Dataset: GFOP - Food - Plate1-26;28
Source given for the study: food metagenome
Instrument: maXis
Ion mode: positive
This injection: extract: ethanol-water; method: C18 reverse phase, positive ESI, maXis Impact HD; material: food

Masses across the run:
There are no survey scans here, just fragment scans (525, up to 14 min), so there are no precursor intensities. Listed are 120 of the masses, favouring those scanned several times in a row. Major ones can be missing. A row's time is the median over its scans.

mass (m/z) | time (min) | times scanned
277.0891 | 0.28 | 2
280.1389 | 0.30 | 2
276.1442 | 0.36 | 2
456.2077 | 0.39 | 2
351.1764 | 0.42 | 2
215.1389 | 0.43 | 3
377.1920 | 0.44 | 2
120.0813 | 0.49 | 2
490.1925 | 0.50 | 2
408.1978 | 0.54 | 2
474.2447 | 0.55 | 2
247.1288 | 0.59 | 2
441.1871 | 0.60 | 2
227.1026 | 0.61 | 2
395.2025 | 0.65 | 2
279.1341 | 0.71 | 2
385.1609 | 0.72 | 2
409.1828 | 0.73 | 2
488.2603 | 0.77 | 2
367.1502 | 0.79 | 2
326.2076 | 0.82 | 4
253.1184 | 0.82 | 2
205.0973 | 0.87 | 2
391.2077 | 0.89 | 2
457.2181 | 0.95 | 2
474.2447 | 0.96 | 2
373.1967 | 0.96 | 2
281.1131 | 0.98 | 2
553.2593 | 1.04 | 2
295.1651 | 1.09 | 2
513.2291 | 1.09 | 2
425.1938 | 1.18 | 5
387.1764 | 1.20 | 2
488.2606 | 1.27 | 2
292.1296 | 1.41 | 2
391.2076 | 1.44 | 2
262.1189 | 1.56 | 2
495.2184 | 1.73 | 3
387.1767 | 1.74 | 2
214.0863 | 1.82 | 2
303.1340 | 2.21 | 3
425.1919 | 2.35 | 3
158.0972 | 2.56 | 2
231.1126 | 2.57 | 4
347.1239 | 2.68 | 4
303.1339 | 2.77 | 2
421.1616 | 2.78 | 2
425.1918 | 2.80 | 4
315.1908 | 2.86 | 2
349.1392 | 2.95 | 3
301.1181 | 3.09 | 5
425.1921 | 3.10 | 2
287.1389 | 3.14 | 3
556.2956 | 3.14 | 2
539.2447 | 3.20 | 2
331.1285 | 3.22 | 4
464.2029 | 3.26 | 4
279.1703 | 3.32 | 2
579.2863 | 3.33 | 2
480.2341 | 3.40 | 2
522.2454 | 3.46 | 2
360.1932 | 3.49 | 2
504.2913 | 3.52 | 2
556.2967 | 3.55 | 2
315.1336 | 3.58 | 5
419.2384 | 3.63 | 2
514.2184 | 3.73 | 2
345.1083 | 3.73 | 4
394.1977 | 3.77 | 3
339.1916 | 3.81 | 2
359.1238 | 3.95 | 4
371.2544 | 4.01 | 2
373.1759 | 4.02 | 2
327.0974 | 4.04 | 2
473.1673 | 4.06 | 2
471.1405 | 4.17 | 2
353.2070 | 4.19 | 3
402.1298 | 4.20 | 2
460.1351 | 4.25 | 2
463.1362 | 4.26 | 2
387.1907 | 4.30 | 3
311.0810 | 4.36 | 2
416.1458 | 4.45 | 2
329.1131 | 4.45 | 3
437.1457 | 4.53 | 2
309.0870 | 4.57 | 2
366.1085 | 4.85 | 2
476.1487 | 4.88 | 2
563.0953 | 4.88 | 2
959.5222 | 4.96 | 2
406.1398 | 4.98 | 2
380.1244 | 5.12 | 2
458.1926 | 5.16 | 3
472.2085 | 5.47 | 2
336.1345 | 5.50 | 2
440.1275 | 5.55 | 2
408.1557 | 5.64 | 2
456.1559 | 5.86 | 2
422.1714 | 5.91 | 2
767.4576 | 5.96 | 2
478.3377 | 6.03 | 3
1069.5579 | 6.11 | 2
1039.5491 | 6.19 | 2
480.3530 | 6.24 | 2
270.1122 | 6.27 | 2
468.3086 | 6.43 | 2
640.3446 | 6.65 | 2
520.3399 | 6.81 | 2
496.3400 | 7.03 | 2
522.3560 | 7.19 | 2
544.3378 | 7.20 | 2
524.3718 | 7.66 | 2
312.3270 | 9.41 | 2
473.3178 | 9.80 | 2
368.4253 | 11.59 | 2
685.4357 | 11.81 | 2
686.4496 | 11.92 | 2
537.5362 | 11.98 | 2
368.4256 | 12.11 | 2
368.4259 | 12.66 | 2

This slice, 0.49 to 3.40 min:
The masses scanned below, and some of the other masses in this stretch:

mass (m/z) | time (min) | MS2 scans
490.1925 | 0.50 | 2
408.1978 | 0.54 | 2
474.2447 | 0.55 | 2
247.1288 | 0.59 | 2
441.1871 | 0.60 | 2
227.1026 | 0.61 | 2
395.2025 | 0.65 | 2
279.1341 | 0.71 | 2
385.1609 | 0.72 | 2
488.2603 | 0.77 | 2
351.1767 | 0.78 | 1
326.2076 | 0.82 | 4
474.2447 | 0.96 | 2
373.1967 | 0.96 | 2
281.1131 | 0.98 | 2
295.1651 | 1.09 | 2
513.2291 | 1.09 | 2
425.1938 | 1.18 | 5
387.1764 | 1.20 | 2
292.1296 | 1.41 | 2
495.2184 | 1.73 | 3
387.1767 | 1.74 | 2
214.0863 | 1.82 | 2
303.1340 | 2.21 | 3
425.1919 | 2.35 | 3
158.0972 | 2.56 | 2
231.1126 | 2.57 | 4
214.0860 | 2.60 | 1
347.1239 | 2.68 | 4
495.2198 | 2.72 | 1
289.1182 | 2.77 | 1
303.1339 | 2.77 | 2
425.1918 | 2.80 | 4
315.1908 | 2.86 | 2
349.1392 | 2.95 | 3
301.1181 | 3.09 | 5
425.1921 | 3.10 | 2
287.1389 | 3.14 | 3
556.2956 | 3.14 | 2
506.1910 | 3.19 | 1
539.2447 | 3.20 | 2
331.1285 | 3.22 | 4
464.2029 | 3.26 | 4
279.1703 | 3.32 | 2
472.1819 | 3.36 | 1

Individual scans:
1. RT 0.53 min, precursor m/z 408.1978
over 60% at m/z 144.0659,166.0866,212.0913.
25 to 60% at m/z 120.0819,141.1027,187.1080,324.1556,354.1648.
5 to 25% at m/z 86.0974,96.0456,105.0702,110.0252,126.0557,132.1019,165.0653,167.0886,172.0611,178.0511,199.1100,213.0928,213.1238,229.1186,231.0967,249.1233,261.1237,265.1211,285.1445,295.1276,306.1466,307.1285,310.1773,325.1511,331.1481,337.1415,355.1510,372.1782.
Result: C16H30N3O9+; most likely C16H29N3O9 as [M+H]+. No structure assigned.
Annotated peaks:
- 86.0974 = C5H12N+
- 105.0702 = C8H9+
- 120.0819 = C8H10N+
- 126.0557 = C6H8NO2+
- 132.1019 = C6H14NO2+
- 141.1027 = C7H13N2O+
- 144.0659 = C6H10NO3+
- 165.0653 = C8H9N2O2+
- 166.0866 = C9H12NO2+
- 172.0611 = C7H10NO4+
- 178.0511 = C9H8NO3+
- 187.1080 = C8H15N2O3+
- 199.1100 = C12H13N3+•
- 212.0913 = C10H14NO4+ (C6H16N2O5 lost)
- 213.1238 = C10H17N2O3+ (C6H13NO6 lost)
- 229.1186 = C10H17N2O4+ (C6H13NO5 lost)
- 249.1233 = C13H17N2O3+
- 261.1237 = C14H17N2O3+
- 285.1445 = C13H21N2O5+ (C3H9NO4 lost)
- 307.1285 = C15H19N2O5+
- 310.1773 = C15H24N3O4+
- 324.1556 = C15H22N3O5+
- 355.1510 = C16H23N2O7+ (2 H2O + NH3 lost)
- 372.1782 = C16H26N3O7+ (2 H2O lost)

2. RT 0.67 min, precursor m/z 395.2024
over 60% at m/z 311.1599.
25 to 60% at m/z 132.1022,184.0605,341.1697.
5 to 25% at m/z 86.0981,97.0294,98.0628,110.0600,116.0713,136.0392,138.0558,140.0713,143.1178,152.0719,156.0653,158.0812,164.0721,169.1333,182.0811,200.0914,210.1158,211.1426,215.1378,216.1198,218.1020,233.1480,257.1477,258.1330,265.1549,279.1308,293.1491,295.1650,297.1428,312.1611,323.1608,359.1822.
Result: C16H31N2O9+; most likely C16H30N2O9 as [M+H]+. No structure assigned. Class: Carboxylic acids and derivatives.
Annotated peaks:
- 97.0294 = C5H5O2+
- 110.0600 = C6H8NO+
- 116.0713 = C5H10NO2+
- 132.1022 = C6H14NO2+
- 136.0392 = C7H6NO2+
- 138.0558 = C7H8NO2+
- 140.0713 = C7H10NO2+
- 143.1178 = C7H15N2O+
- 156.0653 = C7H10NO3+
- 158.0812 = C7H12NO3+
- 169.1333 = C9H17N2O+
- 182.0811 = C9H12NO3+
- 184.0605 = C8H10NO4+
- 200.0914 = C9H14NO4+ (C7H17NO5 lost)
- 218.1020 = C9H16NO5+ (C7H15NO4 lost)
- 265.1549 = C14H21N2O3+
- 293.1491 = C15H21N2O4+
- 295.1650 = C15H23N2O4+
- 311.1599 = C15H23N2O5+
- 323.1608 = C16H23N2O5+
- 359.1822 = C16H27N2O7+ (2 H2O lost)

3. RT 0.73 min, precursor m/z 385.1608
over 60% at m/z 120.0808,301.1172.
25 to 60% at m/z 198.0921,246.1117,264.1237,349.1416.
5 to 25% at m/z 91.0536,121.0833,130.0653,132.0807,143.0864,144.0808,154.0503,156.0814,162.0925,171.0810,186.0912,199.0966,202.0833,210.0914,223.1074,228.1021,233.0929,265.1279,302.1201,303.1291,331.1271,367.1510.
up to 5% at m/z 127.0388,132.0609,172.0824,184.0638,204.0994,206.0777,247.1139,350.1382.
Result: C17H25N2O8+; most likely C17H24N2O8 as [M+H]+. No structure assigned. Class: Carboxylic acids and derivatives.
Candidates for C17H24N2O8 [M+H]+, with the chance of each:
- 9% O=C(O)CNC(=O)C(Cc1ccccc1)NCC(=O)C(O)C(O)C(O)CO (in silico)
- 6% O=C(O)CNC(=O)C(Cc1ccccc1)NCC1(O)OC(CO)C(O)C1O (in silico)
- 85% something else
Annotated peaks:
- 91.0536 = C7H7+
- 120.0808 = C8H10N+
- 127.0388 = C6H7O3+
- 130.0653 = C9H8N+
- 132.0807 = C9H10N+
- 143.0864 = C11H11+
- 144.0808 = C10H10N+
- 154.0503 = C7H8NO3+
- 156.0814 = C11H10N+
- 162.0925 = C10H12NO+
- 171.0810 = C12H11O+
- 186.0912 = C12H12NO+ (C5H13NO7 lost)
- 198.0921 = C13H12NO+
- 210.0914 = C14H12NO+
- 223.1074 = C11H15N2O3+ (C6H10O5 lost)
- 228.1021 = C14H14NO2+
- 233.0929 = C12H13N2O3+ (C5H12O5 lost)
- 264.1237 = C14H18NO4+ (C3H7NO4 lost)
- 331.1271 = C14H21NO8+•
- 367.1510 = C17H23N2O7+ (H2O lost)

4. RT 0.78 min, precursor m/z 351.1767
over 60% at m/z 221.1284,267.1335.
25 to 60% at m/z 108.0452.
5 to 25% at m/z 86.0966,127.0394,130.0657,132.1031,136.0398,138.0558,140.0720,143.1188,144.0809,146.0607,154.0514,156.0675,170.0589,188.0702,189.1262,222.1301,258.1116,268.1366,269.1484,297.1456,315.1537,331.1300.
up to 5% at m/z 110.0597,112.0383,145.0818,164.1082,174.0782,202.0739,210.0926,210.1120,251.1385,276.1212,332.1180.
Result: C14H27N2O8+; most likely C14H26N2O8 as [M+H]+. No structure assigned. A better scan would help confirm this.
Candidates for C14H26N2O8 [M+H]+, with the chance of each:
- 8% CC(C)CC(NCC(=O)C(O)C(O)C(O)CO)C(=O)NCC(=O)O (in silico)
- 3% CCC(C)C(NCC(=O)C(O)C(O)C(O)CO)C(=O)NCC(=O)O (in silico)
- 89% something else
Annotated peaks:
- 86.0966 = C5H12N+
- 108.0452 = C6H6NO+
- 127.0394 = C6H7O3+
- 130.0657 = C9H8N+
- 136.0398 = C7H6NO2+
- 138.0558 = C7H8NO2+
- 143.1188 = C7H15N2O+
- 144.0809 = C10H10N+
- 146.0607 = C9H8NO+
- 156.0675 = C10H8N2+•
- 188.0702 = C11H10NO2+
- 210.1120 = C11H16NO3+
- 221.1284 = C12H17N2O2+
- 251.1385 = C13H19N2O3+
- 267.1335 = C13H19N2O4+
- 297.1456 = C14H21N2O5+ (3 H2O lost)

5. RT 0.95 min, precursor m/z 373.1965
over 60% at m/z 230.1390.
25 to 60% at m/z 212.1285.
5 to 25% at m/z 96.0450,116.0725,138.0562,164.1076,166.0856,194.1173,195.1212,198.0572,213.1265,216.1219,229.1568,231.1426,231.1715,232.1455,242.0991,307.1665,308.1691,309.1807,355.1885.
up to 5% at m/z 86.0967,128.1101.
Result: Ion formula probably C17H29N2O7+. Another ion of the same compound would help confirm this.
Annotated peaks:
- 86.0967 = C5H12N+
- 96.0450 = C5H6NO+
- 164.1076 = C10H14NO+
- 166.0856 = C9H12NO2+
- 194.1173 = C11H16NO2+ (C6H13NO5 lost)
- 212.1285 = C11H18NO3+ (C6H11NO4 lost)
- 230.1390 = C11H20NO4+ (C6H9NO3 lost)
- 231.1715 = C11H23N2O3+ (C6H6O4 lost)
- 307.1665 = C16H23N2O4+
- 309.1807 = C16H25N2O4+ (CH2O2 + H2O lost)

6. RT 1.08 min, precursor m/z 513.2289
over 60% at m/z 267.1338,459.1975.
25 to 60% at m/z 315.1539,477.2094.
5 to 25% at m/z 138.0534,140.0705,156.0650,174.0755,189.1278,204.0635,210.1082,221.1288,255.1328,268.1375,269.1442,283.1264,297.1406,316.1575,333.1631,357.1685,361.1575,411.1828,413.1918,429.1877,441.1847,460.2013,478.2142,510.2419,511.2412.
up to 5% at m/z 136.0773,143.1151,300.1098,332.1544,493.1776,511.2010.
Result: C20H37N2O13+; most likely C20H36N2O13 as [M+H]+. No structure assigned.
Annotated peaks:
- 140.0705 = C7H10NO2+
- 156.0650 = C7H10NO3+
- 174.0755 = C7H12NO4+
- 189.1278 = C13H17O+
- 221.1288 = C12H17N2O2+
- 267.1338 = C13H19N2O4+
- 413.1918 = C19H29N2O8+
- 429.1877 = C19H29N2O9+
- 459.1975 = C20H31N2O10+ (3 H2O lost)
- 477.2094 = C20H33N2O11+ (2 H2O lost)

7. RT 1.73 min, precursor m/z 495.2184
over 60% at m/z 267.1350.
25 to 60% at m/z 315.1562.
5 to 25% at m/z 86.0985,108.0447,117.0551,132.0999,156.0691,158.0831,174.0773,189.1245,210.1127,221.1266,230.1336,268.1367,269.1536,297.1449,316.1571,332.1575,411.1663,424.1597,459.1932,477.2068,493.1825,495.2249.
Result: C20H35N2O12+; most likely C20H34N2O12 as [M+H]+. No structure assigned.
Annotated peaks:
- 108.0447 = C6H6NO+
- 117.0551 = C5H9O3+
- 174.0773 = C7H12NO4+
- 189.1245 = C8H17N2O3+
- 210.1127 = C11H16NO3+
- 267.1350 = C13H19N2O4+
- 269.1536 = C18H21O2+
- 297.1449 = C14H21N2O5+ (C6H14O7 lost)
- 315.1562 = C14H23N2O6+ (C6H12O6 lost)
- 332.1575 = C14H24N2O7+•
- 424.1597 = C20H26NO9+
- 495.2249 = C20H35N2O12+ precursor

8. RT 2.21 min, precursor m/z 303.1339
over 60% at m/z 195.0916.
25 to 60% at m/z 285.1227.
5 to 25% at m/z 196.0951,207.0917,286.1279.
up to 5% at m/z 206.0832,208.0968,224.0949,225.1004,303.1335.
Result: [M+H]+ of C16H18N2O4; best candidate, uncertain: Aspergillspin B, OCC(O)C(O)CC(O)c1nccc2c1[nH]c1ccccc12. Class: Harmala alkaloids.
Candidates for C16H18N2O4 [M+H]+, with the chance of each:
- 63% Aspergillspin B, OCC(O)C(O)CC(O)c1nccc2c1[nH]c1ccccc12
- 37% something else
Annotated peaks:
- 195.0916 = C13H11N2+ (C3H8O4 lost)
- 207.0917 = C14H11N2+
- 303.1335 = C16H19N2O4+ precursor

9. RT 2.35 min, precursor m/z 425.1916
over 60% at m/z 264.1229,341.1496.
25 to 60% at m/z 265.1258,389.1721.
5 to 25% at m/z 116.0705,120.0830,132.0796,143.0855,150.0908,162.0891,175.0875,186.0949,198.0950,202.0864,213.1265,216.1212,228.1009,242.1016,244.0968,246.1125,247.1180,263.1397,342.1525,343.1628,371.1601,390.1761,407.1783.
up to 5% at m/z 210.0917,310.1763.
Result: C20H29N2O8+; most likely C20H28N2O8 as [M+H]+. No structure assigned. Class: Carboxylic acids and derivatives.
Candidates for C20H28N2O8 [M+H]+, with the chance of each:
- 19% O=C(CNC(Cc1ccccc1)C(=O)N1CCCC1C(=O)O)C(O)C(O)C(O)CO (in silico)
- 4% O=C(O)C1CCCN1C(=O)C(Cc1ccccc1)NCC1(O)OC(CO)C(O)C1O (in silico)
- 77% something else
Annotated peaks:
- 116.0705 = C5H10NO2+
- 143.0855 = C11H11+
- 150.0908 = C9H12NO+
- 175.0875 = C10H11N2O+
- 202.0864 = C12H12NO2+
- 210.0917 = C14H12NO+
- 244.0968 = C14H14NO3+ (C6H15NO5 lost)
- 246.1125 = C14H16NO3+ (C6H13NO5 lost)
- 263.1397 = C14H19N2O3+ (C6H10O5 lost)
- 264.1229 = C14H18NO4+ (C6H11NO4 lost)
- 341.1496 = C19H21N2O4+
- 371.1601 = C20H23N2O5+ (3 H2O lost)
- 389.1721 = C20H25N2O6+ (2 H2O lost)

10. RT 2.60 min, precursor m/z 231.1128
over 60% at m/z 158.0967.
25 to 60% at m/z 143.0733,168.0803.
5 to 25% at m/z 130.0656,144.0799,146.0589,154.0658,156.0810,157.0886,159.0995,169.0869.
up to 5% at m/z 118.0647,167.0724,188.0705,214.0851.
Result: [M+H]+ of Tetrahydroharman-3-carboxylic acid (C13H14N2O2); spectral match. CC1NC(C(=O)O)Cc2c1[nH]c1ccccc21. Compound class: Alkaloids and derivatives > Harmala alkaloids.
Annotated peaks:
- 118.0647 = C8H8N+ (C5H7NO2 lost)
- 130.0656 = C9H8N+ indolylmethyl (quinolinium)
- 143.0733 = C10H9N+•
- 154.0658 = C11H8N+ (C2H7NO2 lost)
- 156.0810 = C11H10N+ (C2H5NO2 lost)
- 157.0886 = C11H11N+•
- 158.0967 = C11H12N+ (C2H3NO2 lost)
- 168.0803 = C12H10N+ (CH5NO2 lost)
- 188.0705 = C11H10NO2+ (C2H5N lost)

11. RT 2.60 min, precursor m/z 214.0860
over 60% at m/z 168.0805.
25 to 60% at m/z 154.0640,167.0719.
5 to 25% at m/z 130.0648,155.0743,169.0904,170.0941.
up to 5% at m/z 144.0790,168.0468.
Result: Comes out with scan 10, and the two masses fit one molecule, C13H14N2O2, as [M+H]+ there and [M+H-NH3]+ here. So this ion is probably C13H12NO2+.
Annotated peaks:
- 130.0648 = C9H8N+ (C4H4O2 lost)
- 168.0805 = C12H10N+ (CH2O2 lost)

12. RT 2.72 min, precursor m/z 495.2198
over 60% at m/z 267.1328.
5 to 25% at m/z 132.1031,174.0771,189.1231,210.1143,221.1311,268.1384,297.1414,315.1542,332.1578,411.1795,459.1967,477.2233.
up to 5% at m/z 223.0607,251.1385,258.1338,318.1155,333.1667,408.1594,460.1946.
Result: C20H35N2O12+; most likely C20H34N2O12 as [M+H]+. No structure assigned.

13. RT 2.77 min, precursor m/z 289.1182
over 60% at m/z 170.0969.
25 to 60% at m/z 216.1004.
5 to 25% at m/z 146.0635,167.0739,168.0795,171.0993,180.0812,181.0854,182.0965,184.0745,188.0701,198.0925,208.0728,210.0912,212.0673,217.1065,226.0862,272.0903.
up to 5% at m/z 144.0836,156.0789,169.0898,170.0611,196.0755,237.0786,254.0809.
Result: C15H17N2O4+; most likely C15H16N2O4 as [M+H]+. No structure assigned.
Candidates for C15H16N2O4 [M+H]+, with the chance of each:
- 49% O=C(O)CCC1NC(C(=O)O)Cc2c1[nH]c1ccccc21
- 9% O=C(O)CCC1(C(=O)O)NCCc2c1[nH]c1ccccc21
- 42% something else
Annotated peaks:
- 170.0611 = C11H8NO+ (C4H9NO3 lost)
- 170.0969 = C12H12N+ (C3H5NO4 lost)
- 180.0812 = C13H10N+ (C2H7NO4 lost)
- 182.0965 = C13H12N+ (C2H5NO4 lost)
- 188.0701 = C11H10NO2+ (C4H7NO2 lost)
- 198.0925 = C13H12NO+ (C2H5NO3 lost)
- 210.0912 = C14H12NO+ (CH5NO3 lost)
- 226.0862 = C14H12NO2+ (CH5NO2 lost)

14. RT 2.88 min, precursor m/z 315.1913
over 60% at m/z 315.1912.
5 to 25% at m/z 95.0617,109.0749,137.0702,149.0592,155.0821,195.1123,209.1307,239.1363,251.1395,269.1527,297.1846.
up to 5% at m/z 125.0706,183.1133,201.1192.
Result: Ion formula probably C15H27N2O5+. Another ion of the same compound would help confirm this.
Annotated peaks:
- 125.0706 = C6H9N2O+ (C9H18O4 lost)
- 137.0702 = C7H9N2O+ (C8H18O4 lost)
- 149.0592 = C9H9O2+
- 155.0821 = C7H11N2O2+ (C8H16O3 lost)
- 183.1133 = C9H15N2O2+ (C6H12O3 lost)
- 195.1123 = C10H15N2O2+ (C5H12O3 lost)
- 251.1395 = C13H19N2O3+
- 315.1912 = C15H27N2O5+ precursor

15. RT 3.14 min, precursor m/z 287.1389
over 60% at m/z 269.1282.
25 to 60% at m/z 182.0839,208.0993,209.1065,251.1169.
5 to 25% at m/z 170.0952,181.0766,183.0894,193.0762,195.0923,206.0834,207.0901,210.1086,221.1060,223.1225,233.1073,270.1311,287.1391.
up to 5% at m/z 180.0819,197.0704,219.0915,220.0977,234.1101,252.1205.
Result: C16H19N2O3+; most likely C16H18N2O3 as [M+H]+. No structure assigned. Class: Harmala alkaloids.
Candidates for C16H18N2O3 [M+H]+, with the chance of each:
- 7% 5-(9H-pyrido[3,4-b]indol-1-yl)pentane-1,2,5-triol, OCC(O)CCC(O)c1nccc2c1[nH]c1ccccc12 (in silico)
- 5% CC(C(O)CO)C(O)c1nccc2c1[nH]c1ccccc12 (in silico)
- 3% OCC(O)C(O)CCc1nccc2c1[nH]c1ccccc12 (in silico)
- 85% something else
Annotated peaks:
- 181.0766 = C12H9N2+ (C4H10O3 lost)
- 182.0839 = C12H10N2+•
- 193.0762 = C13H9N2+
- 195.0923 = C13H11N2+ (C3H8O3 lost)
- 206.0834 = C14H10N2+•
- 207.0901 = C11H13NO3+•
- 208.0993 = C14H12N2+•
- 219.0915 = C15H11N2+
- 220.0977 = C12H14NO3+ (C4H5N lost)
- 223.1225 = C15H15N2+ (CH2O2 + H2O lost)
- 233.1073 = C16H13N2+ (3 H2O lost)
- 269.1282 = C16H17N2O2+ (H2O lost)
- 287.1391 = C16H19N2O3+ precursor

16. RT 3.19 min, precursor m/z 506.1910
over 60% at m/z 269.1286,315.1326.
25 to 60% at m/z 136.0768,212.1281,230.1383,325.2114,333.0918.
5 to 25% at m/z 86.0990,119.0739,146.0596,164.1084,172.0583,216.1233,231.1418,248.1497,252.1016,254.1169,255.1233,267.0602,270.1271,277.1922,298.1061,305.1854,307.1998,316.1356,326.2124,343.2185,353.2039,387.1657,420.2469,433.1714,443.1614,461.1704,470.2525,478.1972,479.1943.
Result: Precursor loses CO to 478.1972, CH3NO to 461.1704. No formula scored well. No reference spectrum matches.

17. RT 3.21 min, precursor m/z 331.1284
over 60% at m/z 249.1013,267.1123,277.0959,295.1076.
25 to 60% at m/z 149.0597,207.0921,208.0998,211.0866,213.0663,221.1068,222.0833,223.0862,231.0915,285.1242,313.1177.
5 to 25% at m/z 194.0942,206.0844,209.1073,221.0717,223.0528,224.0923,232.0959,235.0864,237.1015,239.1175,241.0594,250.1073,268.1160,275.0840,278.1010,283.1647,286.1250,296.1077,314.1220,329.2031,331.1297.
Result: C17H19N2O5+; most likely C17H18N2O5 as [M+H]+. No structure assigned. Class: Harmala alkaloids.
Annotated peaks:
- 149.0597 = C9H9O2+ (C8H10N2O3 lost)
- 194.0942 = C11H14O3+•
- 206.0844 = C14H10N2+•
- 207.0921 = C14H11N2+ (C3H8O5 lost)
- 208.0998 = C14H12N2+•
- 209.1073 = C14H13N2+ (C3H6O5 lost)
- 211.0866 = C13H11N2O+ (C4H8O4 lost)
- 213.0663 = C12H9N2O2+ (C5H10O3 lost)
- 221.0717 = C14H9N2O+
- 221.1068 = C15H13N2+ (C2H6O5 lost)
- 223.0862 = C14H11N2O+ (C3H8O4 lost)
- 224.0923 = C11H14NO4+ (C6H5NO lost)
- 231.0915 = C16H11N2+
- 235.0864 = C15H11N2O+
- 239.1175 = C15H15N2O+ (C2H4O4 lost)
- 267.1123 = C16H15N2O2+ (CH2O2 + H2O lost)
- 285.1242 = C16H17N2O3+ (CH2O2 lost)
- 295.1076 = C17H15N2O3+ (2 H2O lost)
- 331.1297 = C17H19N2O5+ precursor

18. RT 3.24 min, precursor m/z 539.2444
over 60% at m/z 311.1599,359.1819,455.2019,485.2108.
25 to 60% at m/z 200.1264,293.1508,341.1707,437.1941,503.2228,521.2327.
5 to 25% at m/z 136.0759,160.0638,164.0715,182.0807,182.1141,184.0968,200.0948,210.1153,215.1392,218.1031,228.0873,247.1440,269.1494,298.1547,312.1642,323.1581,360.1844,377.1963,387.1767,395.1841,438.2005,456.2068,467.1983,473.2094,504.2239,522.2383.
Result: Precursor loses C6H12O6 to 359.1819, C12H20O10 to 215.1392. Low-mass fragments fit 136.0759 C8H10NO+. No formula scored well. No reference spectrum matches.

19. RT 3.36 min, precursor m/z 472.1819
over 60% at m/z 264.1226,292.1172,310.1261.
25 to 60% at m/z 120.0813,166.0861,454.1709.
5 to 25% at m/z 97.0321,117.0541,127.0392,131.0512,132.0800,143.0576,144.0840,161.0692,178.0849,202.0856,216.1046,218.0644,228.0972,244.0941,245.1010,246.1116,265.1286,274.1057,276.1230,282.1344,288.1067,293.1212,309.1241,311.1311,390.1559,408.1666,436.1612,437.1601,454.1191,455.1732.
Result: The ion is C21H30NO11+.
Annotated peaks:
- 117.0541 = C5H9O3+
- 120.0813 = C8H10N+
- 127.0392 = C6H7O3+
- 132.0800 = C9H10N+
- 166.0861 = C9H12NO2+
- 202.0856 = C12H12NO2+
- 244.0941 = C11H16O6+•
- 264.1226 = C14H18NO4+
- 276.1230 = C15H18NO4+ (C6H12O7 lost)
- 282.1344 = C14H20NO5+ (C7H10O6 lost)
- 390.1559 = C20H24NO7+
- 408.1666 = C20H26NO8+ (CH2O2 + H2O lost)
- 436.1612 = C21H26NO9+ (2 H2O lost)
- 454.1709 = C21H28NO10+ (H2O lost)

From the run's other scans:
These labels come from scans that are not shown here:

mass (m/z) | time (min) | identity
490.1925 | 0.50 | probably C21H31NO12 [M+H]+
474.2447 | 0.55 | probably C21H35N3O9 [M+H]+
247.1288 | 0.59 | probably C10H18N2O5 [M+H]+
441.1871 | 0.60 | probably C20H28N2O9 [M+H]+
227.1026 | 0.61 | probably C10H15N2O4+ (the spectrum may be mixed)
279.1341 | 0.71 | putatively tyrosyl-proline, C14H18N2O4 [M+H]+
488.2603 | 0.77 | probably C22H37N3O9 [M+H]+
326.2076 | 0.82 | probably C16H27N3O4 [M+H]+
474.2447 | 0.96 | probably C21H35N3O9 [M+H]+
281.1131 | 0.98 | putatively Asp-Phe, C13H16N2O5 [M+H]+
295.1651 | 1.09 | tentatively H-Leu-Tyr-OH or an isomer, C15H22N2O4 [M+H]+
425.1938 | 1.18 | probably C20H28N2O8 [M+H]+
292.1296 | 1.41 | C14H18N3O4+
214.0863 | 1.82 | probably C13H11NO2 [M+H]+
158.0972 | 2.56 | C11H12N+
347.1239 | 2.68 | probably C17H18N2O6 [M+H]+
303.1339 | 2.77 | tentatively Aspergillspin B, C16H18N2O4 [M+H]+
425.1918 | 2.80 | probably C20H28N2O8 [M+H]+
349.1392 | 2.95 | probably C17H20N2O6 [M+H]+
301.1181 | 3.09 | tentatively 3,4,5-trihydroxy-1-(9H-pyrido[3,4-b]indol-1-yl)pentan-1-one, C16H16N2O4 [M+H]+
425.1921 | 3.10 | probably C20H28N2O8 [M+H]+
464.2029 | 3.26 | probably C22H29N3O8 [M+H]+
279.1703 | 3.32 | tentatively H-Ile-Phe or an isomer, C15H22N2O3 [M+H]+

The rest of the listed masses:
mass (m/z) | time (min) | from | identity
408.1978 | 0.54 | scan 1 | probably C16H29N3O9 [M+H]+
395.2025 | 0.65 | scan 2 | probably C16H30N2O9 [M+H]+
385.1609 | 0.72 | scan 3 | probably C17H24N2O8 [M+H]+
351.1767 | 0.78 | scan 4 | probably C14H26N2O8 [M+H]+
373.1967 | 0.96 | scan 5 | tentatively C17H29N2O7+
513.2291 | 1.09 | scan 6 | probably C20H36N2O13 [M+H]+
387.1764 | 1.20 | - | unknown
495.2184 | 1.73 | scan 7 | probably C20H34N2O12 [M+H]+
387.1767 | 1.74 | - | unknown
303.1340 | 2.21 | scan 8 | tentatively Aspergillspin B, C16H18N2O4 [M+H]+
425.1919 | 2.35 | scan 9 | probably C20H28N2O8 [M+H]+
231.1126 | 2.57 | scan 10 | putatively Tetrahydroharman-3-carboxylic acid, C13H14N2O2 [M+H]+
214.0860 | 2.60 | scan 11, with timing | probably [M+H-NH3]+ of the molecule that gives 231.1126 (putatively Tetrahydroharman-3-carboxylic acid)
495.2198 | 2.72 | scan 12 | probably C20H34N2O12 [M+H]+
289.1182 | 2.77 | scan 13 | probably C15H16N2O4 [M+H]+
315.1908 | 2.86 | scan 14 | tentatively C15H27N2O5+
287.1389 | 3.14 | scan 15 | probably C16H18N2O3 [M+H]+
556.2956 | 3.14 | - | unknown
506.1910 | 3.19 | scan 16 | unknown
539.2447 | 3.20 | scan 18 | unknown
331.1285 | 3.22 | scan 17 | probably C17H18N2O5 [M+H]+
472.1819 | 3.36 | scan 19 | C21H30NO11+

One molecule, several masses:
- At 2.57 min, 2 masses probably come from one molecule, putatively Tetrahydroharman-3-carboxylic acid (C13H14N2O2): 231.1126 [M+H]+ and 214.0860 [M+H-NH3]+.